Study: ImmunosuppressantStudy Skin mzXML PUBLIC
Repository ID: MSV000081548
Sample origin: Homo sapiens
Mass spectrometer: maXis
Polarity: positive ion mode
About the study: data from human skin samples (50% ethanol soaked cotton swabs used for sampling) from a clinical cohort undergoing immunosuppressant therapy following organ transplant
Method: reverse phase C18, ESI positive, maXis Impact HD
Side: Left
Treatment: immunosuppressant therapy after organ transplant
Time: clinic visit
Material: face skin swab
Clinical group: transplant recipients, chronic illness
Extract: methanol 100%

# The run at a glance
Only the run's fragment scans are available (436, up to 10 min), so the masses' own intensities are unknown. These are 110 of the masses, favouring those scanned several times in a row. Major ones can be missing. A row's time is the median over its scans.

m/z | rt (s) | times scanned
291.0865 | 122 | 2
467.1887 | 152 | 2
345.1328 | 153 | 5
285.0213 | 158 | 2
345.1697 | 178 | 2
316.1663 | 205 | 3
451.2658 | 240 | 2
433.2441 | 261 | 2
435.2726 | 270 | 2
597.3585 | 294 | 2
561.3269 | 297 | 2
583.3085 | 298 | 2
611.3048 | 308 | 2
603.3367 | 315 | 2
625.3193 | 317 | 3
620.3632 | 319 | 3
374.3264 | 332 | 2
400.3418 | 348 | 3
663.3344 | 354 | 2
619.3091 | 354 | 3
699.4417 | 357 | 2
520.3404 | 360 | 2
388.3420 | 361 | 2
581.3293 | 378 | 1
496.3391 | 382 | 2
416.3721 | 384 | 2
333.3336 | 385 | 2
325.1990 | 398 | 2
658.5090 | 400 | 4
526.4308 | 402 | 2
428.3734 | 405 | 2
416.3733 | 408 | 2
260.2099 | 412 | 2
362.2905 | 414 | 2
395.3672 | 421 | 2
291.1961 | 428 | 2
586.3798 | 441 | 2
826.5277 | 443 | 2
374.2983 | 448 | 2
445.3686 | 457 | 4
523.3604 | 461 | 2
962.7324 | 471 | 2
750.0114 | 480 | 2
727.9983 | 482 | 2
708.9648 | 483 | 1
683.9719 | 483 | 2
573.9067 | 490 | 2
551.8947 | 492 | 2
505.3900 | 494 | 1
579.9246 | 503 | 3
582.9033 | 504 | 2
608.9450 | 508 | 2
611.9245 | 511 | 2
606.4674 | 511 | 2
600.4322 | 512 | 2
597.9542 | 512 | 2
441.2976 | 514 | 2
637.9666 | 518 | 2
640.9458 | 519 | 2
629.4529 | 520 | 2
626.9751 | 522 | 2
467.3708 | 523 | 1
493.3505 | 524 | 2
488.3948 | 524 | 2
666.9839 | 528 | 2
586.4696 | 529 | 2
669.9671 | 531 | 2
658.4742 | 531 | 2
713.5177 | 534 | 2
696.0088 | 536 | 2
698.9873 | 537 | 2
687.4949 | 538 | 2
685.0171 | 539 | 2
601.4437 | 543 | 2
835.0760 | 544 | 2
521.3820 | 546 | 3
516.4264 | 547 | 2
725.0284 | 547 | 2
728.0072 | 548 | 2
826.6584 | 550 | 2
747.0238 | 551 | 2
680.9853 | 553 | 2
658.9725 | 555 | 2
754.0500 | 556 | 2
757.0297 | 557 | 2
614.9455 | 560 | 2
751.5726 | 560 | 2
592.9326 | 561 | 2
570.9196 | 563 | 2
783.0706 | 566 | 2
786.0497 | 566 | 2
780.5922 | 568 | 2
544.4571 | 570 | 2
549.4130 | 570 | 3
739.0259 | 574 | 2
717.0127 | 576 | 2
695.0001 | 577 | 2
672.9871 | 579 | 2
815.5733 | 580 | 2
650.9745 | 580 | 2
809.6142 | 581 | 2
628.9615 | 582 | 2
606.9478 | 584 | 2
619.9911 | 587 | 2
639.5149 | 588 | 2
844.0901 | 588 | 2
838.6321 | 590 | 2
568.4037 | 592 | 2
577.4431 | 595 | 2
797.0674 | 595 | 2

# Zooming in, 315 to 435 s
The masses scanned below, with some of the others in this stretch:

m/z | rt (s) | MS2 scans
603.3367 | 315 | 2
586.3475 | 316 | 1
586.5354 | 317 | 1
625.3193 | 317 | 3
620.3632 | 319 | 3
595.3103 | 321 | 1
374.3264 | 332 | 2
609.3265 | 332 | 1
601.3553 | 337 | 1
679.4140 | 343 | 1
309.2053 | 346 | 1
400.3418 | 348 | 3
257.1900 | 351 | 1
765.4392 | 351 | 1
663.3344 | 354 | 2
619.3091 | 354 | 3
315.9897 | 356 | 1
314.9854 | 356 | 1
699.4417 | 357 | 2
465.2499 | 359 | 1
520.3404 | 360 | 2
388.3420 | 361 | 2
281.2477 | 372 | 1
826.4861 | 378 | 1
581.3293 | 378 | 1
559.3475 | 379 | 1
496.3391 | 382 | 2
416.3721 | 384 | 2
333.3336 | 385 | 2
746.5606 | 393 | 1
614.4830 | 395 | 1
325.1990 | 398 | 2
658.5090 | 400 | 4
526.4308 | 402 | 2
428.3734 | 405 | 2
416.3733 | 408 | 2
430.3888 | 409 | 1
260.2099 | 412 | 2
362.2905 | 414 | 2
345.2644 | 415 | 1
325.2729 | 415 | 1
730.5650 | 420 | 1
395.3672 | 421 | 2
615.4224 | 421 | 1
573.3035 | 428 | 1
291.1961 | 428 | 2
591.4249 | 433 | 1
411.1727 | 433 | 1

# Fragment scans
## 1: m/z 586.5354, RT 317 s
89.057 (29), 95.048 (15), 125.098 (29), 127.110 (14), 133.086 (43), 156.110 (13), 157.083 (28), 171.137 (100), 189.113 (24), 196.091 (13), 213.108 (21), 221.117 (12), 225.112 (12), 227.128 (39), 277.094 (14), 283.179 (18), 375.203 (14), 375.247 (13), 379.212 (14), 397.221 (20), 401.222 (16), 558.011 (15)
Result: No confident match or formula.

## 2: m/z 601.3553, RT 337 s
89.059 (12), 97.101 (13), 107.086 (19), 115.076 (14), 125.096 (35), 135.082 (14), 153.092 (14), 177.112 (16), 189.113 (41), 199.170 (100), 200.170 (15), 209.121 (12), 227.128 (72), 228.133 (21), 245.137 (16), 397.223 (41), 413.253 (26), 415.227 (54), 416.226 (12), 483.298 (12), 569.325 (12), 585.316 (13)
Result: By mass alone: 153.092 C9H13O2+, 135.082 C9H11O+, 115.076 C6H11O2+, 107.086 C8H11+, 97.101 C7H13+, 89.059 C4H9O2+.

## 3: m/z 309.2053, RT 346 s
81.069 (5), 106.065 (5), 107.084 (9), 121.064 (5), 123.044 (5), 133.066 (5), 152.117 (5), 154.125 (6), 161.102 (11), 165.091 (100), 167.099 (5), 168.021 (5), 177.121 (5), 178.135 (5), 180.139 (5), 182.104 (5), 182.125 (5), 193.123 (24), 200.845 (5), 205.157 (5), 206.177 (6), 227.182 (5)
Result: The ion is C18H29O4+.
Annotated peaks:
- 193.123 C12H17O2+
- 165.091 C10H13O2+
- 123.044 C7H7O2+
- 81.069 C6H9+

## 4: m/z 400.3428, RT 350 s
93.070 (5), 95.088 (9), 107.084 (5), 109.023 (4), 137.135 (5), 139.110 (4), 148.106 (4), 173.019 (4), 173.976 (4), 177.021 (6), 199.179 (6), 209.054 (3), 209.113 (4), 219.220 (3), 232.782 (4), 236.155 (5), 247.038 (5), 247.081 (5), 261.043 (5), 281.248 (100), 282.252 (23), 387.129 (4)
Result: The ion is C23H46NO4+.
Annotated peaks:
- 281.248 C18H33O2+
- 93.070 C7H9+

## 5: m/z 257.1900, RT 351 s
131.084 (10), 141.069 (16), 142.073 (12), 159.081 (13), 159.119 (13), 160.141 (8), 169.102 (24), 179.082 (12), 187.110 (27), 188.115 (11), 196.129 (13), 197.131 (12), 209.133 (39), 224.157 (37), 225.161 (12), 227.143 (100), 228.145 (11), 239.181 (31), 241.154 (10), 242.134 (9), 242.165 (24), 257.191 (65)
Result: Tentative formulas, best first: C18H25O+, score 0.94. If C18H25O+: fragment formulas: 227.143 C16H19O+, 209.133 C16H17+, 169.102 C13H13+, 159.081 C11H11O+, 141.069 C11H9+.

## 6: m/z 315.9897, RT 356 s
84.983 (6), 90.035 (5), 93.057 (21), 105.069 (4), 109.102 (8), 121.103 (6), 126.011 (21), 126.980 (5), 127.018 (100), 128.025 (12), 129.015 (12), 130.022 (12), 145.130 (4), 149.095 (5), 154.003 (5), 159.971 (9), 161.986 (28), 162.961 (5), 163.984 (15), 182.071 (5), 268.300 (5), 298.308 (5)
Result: [M+H]+ of C13H9Cl3N2O; a weak lead is Triclocarban, O=C(Nc1ccc(Cl)cc1)Nc1ccc(Cl)c(Cl)c1 or something close to it. What was isolated is the M+1 isotope of that ion.

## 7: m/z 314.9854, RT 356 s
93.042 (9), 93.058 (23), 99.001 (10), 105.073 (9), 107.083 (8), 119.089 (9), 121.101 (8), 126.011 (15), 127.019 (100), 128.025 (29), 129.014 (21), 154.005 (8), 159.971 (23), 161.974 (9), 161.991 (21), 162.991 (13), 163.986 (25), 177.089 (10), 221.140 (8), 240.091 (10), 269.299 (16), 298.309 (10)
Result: Tentatively Triclocarban, O=C(Nc1ccc(Cl)cc1)Nc1ccc(Cl)c(Cl)c1 (C13H9Cl3N2O, [M+H]+). Likely class: Benzene and substituted derivatives.
Chance of each structure for C13H9Cl3N2O [M+H]+:
- Triclocarban, O=C(Nc1ccc(Cl)cc1)Nc1ccc(Cl)c(Cl)c1: 56%
- not listed: 44%
Annotated peaks:
- 159.971 C6H4Cl2N+
- 154.005 C7H5ClNO+
- 126.011 C6H5ClN+
- 99.001 C5H4Cl+
- 93.058 C6H7N+•

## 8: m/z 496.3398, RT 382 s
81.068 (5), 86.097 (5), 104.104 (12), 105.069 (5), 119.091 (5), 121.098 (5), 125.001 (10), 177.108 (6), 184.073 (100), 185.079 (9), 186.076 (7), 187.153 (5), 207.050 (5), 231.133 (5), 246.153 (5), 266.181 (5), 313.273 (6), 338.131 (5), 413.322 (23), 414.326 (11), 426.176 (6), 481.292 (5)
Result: The ion is C24H51NO7P+.
Annotated peaks:
- 313.273 C19H37O3+
- 184.073 C5H15NO4P+
- 105.069 C8H9+
- 86.097 C5H12N+

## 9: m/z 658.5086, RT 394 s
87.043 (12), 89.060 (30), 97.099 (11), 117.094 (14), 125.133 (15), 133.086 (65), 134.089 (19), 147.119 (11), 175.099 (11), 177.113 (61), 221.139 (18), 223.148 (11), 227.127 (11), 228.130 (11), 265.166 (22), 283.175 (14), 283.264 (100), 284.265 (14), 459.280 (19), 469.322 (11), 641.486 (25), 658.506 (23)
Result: Likely formula C33H68O11 ([M+NH4]+, ion C33H72NO11+).
Chance of each structure for C33H68O11 [M+NH4]+:
- C13-Alcohol-10-ethoxylate, CCCCCCCCCCCCCOCCOCCOCCOCCOCCOCCOCCOCCOCCOCCO: 36%
- CC(C)CCCCCCCCCCOCCOCCOCCOCCOCCOCCOCCOCCOCCOCCO: 5%
- CCCCCCCCCCCC(C)OCCOCCOCCOCCOCCOCCOCCOCCOCCOCCO: 4%
- not listed: 55%
Annotated peaks:
- 658.506 precursor
- 641.486 C33H69O11+ (loss of NH3)
- 459.280 C20H43O11+
- 283.264 C18H35O2+
- 283.175 C12H27O7+
- 265.166 C12H25O6+
- 227.127 C12H19O4+
- 223.148 C17H19+
- 221.139 C10H21O5+
- 177.113 C8H17O4+
- 175.099 C11H13NO+•
- 133.086 C6H13O3+
- 125.133 C9H17+
- 89.060 C4H9O2+

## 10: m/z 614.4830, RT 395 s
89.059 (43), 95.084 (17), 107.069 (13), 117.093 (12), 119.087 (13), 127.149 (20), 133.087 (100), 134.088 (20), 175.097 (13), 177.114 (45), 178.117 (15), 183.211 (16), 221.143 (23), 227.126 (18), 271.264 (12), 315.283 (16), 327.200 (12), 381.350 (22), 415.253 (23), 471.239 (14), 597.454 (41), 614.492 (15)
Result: The ion is C31H68NO10+.
Annotated peaks:
- 597.454 C31H65O10+ (loss of NH3)
- 415.253 C18H39O10+
- 327.200 C14H31O8+
- 271.264 C17H35O2+
- 221.143 C13H19NO2+•
- 183.211 C13H27+
- 177.114 C11H15NO+•
- 175.097 C8H15O4+
- 133.087 C6H13O3+
- 89.059 C4H9O2+

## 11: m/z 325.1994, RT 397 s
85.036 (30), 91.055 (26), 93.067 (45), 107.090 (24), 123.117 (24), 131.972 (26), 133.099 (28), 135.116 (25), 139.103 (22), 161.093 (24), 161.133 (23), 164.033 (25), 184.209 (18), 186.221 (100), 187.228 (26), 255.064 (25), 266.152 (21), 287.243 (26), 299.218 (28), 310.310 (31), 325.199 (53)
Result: By mass alone: 161.133 C12H17+, 123.117 C9H15+, 91.055 C7H7+. Possible markers: 91.055 (benzyl or tropylium).

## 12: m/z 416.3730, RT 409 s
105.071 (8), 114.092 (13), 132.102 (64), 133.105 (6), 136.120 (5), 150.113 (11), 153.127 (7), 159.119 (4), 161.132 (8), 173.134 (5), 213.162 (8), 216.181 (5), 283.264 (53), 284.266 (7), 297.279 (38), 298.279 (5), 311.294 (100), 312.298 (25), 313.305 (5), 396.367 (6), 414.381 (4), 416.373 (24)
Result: The ion is C24H50NO4+.
Annotated peaks:
- 416.373 precursor
- 311.294 C20H39O2+
- 297.279 C19H37O2+
- 283.264 C18H35O2+
- 161.132 C12H17+
- 153.127 C10H17O+
- 150.113 C6H16NO3+
- 132.102 C6H14NO2+
- 114.092 C6H12NO+
- 105.071 C8H9+

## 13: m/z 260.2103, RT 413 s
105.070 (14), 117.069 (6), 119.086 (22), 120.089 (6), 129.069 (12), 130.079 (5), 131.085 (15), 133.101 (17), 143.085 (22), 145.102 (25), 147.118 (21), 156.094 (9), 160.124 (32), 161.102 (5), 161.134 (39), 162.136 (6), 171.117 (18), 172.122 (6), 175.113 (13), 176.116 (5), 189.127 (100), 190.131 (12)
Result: By mass alone: 171.117 C13H15+, 143.085 C11H11+, 133.101 C10H13+, 119.086 C9H11+.

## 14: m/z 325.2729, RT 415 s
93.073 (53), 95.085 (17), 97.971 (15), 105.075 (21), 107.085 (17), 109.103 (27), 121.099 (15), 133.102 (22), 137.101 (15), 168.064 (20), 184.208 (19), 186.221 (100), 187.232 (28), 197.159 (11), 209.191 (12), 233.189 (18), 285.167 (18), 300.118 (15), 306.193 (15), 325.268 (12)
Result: By mass alone: 107.085 C8H11+, 95.085 C7H11+.

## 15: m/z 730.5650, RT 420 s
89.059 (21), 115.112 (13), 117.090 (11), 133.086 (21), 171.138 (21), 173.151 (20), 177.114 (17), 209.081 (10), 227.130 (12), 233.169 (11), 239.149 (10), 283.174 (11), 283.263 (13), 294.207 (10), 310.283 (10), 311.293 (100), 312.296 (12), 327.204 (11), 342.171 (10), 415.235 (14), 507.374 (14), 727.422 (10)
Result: Ion formula probably C37H80NO12+. This scan alone may not settle the call.
Annotated peaks:
- 327.204 C17H29NO5+•
- 311.293 C20H39O2+
- 294.207 C17H28NO3+
- 283.263 C18H35O2+
- 283.174 C12H27O7+
- 239.149 C10H23O6+
- 227.130 C15H17NO+•
- 209.081 C11H13O4+
- 171.138 C10H19O2+
- 133.086 C6H13O3+
- 117.090 C6H13O2+
- 115.112 C7H15O+
- 89.059 C4H9O2+

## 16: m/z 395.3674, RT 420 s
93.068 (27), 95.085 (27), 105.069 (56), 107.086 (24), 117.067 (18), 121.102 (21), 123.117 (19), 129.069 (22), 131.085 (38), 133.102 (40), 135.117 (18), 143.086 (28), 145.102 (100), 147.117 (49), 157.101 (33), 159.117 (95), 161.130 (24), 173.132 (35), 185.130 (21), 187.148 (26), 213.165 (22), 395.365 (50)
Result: Likely formula C29H50O2 ([M+H-2H2O]+, ion C29H47+). Likely class: Steroids and steroid derivatives.
Annotated peaks:
- 395.365 precursor
- 213.165 C16H21+
- 187.148 C14H19+
- 173.132 C13H17+
- 159.117 C12H15+
- 157.101 C12H13+
- 147.117 C11H15+
- 145.102 C11H13+
- 143.086 C11H11+
- 135.117 C10H15+
- 133.102 C10H13+
- 131.085 C10H11+
- 129.069 C10H9+
- 123.117 C9H15+
- 121.102 C9H13+
- 107.086 C8H11+
- 105.069 C8H9+
- 95.085 C7H11+

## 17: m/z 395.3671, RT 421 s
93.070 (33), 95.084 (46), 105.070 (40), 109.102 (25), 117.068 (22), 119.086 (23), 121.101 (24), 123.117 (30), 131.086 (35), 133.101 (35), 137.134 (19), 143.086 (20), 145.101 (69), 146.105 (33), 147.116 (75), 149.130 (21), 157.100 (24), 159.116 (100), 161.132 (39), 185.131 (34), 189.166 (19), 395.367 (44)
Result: Ion formula probably C29H47+. Likely class: Steroids and steroid derivatives.
Chance of each structure:
- Ikshusterol, CCC(CCC(C)C1CCC2C3C(O)C=C4CC(O)CCC4(C)C3CCC12C)C(C)C as [M+H-2H2O]+: 19%
- Stigmast-4-ene-3,6-diol, CCC(CCC(C)C1CCC2C3CC(O)C4=CC(O)CCC4(C)C3CCC12C)C(C)C as [M+H-2H2O]+: 4%
- CCC(CCC(C)C1CCC2C3C=CC4=CC=CCC4(C)C3CCC12C)C(C)C as [M+H]+: 4%
- not listed: 73%
Annotated peaks:
- 395.367 precursor
- 161.132 C12H17+
- 159.116 C12H15+
- 147.116 C11H15+
- 145.101 C11H13+
- 143.086 C11H11+
- 137.134 C10H17+
- 133.101 C10H13+
- 131.086 C10H11+
- 123.117 C9H15+
- 121.101 C9H13+
- 119.086 C9H11+
- 109.102 C8H13+
- 105.070 C8H9+
- 93.070 C7H9+

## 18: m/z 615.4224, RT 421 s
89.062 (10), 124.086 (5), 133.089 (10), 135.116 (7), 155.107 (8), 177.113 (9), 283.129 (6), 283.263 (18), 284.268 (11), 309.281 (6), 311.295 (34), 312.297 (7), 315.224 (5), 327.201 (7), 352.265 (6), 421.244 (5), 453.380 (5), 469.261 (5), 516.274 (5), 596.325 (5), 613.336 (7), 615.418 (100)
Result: By mass alone: 155.107 C9H15O2+, 135.116 C10H15+, 124.086 C6H10N3+.

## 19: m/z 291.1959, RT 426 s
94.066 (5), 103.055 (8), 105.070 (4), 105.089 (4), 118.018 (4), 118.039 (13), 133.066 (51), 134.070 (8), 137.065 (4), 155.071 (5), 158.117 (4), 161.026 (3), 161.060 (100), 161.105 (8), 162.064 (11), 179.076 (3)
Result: Ion formula probably C18H27O3+. This ion alone may not settle the call.
Annotated peaks:
- 161.060 C10H9O2+
- 155.071 C8H11O3+
- 133.066 C9H9O+
- 105.070 C8H9+
- 103.055 C8H7+

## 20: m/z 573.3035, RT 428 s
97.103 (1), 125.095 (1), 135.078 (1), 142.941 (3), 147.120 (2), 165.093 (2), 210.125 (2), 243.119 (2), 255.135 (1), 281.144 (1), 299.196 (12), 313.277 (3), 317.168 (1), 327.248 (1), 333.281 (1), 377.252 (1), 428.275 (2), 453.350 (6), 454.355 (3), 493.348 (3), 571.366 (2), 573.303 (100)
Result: Losses from the precursor: SO3 to 493.348.

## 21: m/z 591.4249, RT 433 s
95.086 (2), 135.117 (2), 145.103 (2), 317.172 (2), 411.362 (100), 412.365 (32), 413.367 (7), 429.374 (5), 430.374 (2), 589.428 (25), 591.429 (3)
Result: Likely formula C35H58O7 ([M+H]+, ion C35H59O7+).
Chance of each structure for C35H58O7 [M+H]+:
- CCC(CCC(C)C1CCC2C3C(=O)C=C4CC(OC5OC(CO)C(O)C(O)C5O)CCC4(C)C3CCC12C)C(C)C: 47%
- not listed: 53%
Annotated peaks:
- 591.429 precursor
- 429.374 C29H49O2+
- 411.362 C29H47O+

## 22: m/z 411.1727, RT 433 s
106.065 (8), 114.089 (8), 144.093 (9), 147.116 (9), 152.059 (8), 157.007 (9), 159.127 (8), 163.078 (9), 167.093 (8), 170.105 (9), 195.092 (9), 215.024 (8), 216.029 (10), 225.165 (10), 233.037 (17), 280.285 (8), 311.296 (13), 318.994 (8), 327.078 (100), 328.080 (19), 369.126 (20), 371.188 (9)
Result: [M+H]+ of C24H27O4P; a weak lead is Bis(2-isopropylphenyl) phenyl phosphate, CC(C)c1ccccc1OP(=O)(Oc1ccccc1)Oc1ccccc1C(C)C or something close to it.
Chance of each structure for C24H27O4P [M+H]+:
- Bis(2-isopropylphenyl) phenyl phosphate, CC(C)c1ccccc1OP(=O)(Oc1ccccc1)Oc1ccccc1C(C)C: 34%
- CC(C)c1ccc(OP(=O)(Oc2ccccc2)Oc2ccccc2C(C)C)cc1: 8%
- CC(C)c1cccc(OP(=O)(Oc2ccccc2)Oc2ccccc2C(C)C)c1: 6%
- [2,4-di(propan-2-yl)phenyl] diphenyl phosphate, CC(C)c1ccc(OP(=O)(Oc2ccccc2)Oc2ccccc2)c(C(C)C)c1: 4%
- [3,4-di(propan-2-yl)phenyl] diphenyl phosphate, CC(C)c1ccc(OP(=O)(Oc2ccccc2)Oc2ccccc2)cc1C(C)C: 4%
- not listed: 44%
Annotated peaks:
- 369.126 C21H22O4P+ (loss of C3H6)
- 327.078 C18H16O4P+ (loss of C6H12)
- 233.037 C12H10O3P+
- 225.165 C17H21+
- 147.116 C11H15+

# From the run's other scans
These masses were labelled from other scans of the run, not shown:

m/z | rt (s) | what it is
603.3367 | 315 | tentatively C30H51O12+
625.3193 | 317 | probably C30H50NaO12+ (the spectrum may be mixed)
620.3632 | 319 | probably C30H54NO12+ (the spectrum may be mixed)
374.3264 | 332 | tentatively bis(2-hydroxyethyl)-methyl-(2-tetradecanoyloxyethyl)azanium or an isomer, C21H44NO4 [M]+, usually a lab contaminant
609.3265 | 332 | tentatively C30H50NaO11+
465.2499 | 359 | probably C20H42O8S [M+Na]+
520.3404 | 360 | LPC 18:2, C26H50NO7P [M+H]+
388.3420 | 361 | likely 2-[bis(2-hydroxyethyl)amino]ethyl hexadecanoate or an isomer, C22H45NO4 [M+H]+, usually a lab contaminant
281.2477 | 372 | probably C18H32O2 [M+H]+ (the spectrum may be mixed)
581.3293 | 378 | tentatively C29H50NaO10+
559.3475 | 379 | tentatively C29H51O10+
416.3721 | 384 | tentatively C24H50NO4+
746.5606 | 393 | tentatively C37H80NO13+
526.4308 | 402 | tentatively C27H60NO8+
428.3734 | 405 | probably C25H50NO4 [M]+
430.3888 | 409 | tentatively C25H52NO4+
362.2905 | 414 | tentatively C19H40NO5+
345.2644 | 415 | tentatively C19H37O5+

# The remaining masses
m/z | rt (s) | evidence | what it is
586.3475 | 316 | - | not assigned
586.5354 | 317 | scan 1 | not assigned
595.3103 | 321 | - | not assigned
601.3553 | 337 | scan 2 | not assigned
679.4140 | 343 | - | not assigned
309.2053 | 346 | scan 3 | C18H29O4+
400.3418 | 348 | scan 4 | C23H46NO4+
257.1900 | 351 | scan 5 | not assigned
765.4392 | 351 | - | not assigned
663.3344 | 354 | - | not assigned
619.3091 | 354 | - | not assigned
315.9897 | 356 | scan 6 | perhaps an isotope peak of C13H10Cl3N2O+
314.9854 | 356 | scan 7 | tentatively Triclocarban, C13H9Cl3N2O [M+H]+, usually a lab contaminant
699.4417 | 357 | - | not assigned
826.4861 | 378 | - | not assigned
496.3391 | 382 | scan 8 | C24H51NO7P+
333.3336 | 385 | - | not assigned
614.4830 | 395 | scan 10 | C31H68NO10+
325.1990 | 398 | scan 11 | not assigned
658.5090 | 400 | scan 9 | probably C33H68O11 [M+NH4]+
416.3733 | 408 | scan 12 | C24H50NO4+
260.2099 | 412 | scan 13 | not assigned
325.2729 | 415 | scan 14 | not assigned
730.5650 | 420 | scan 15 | tentatively C37H80NO12+
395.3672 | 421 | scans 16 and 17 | probably C29H50O2 [M+H-2H2O]+
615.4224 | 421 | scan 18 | not assigned
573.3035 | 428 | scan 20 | not assigned
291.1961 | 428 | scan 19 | tentatively C18H27O3+
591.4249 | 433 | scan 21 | probably C35H58O7 [M+H]+
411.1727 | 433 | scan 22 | tentatively Bis(2-isopropylphenyl) phenyl phosphate or an isomer, C24H27O4P [M+H]+, usually a lab contaminant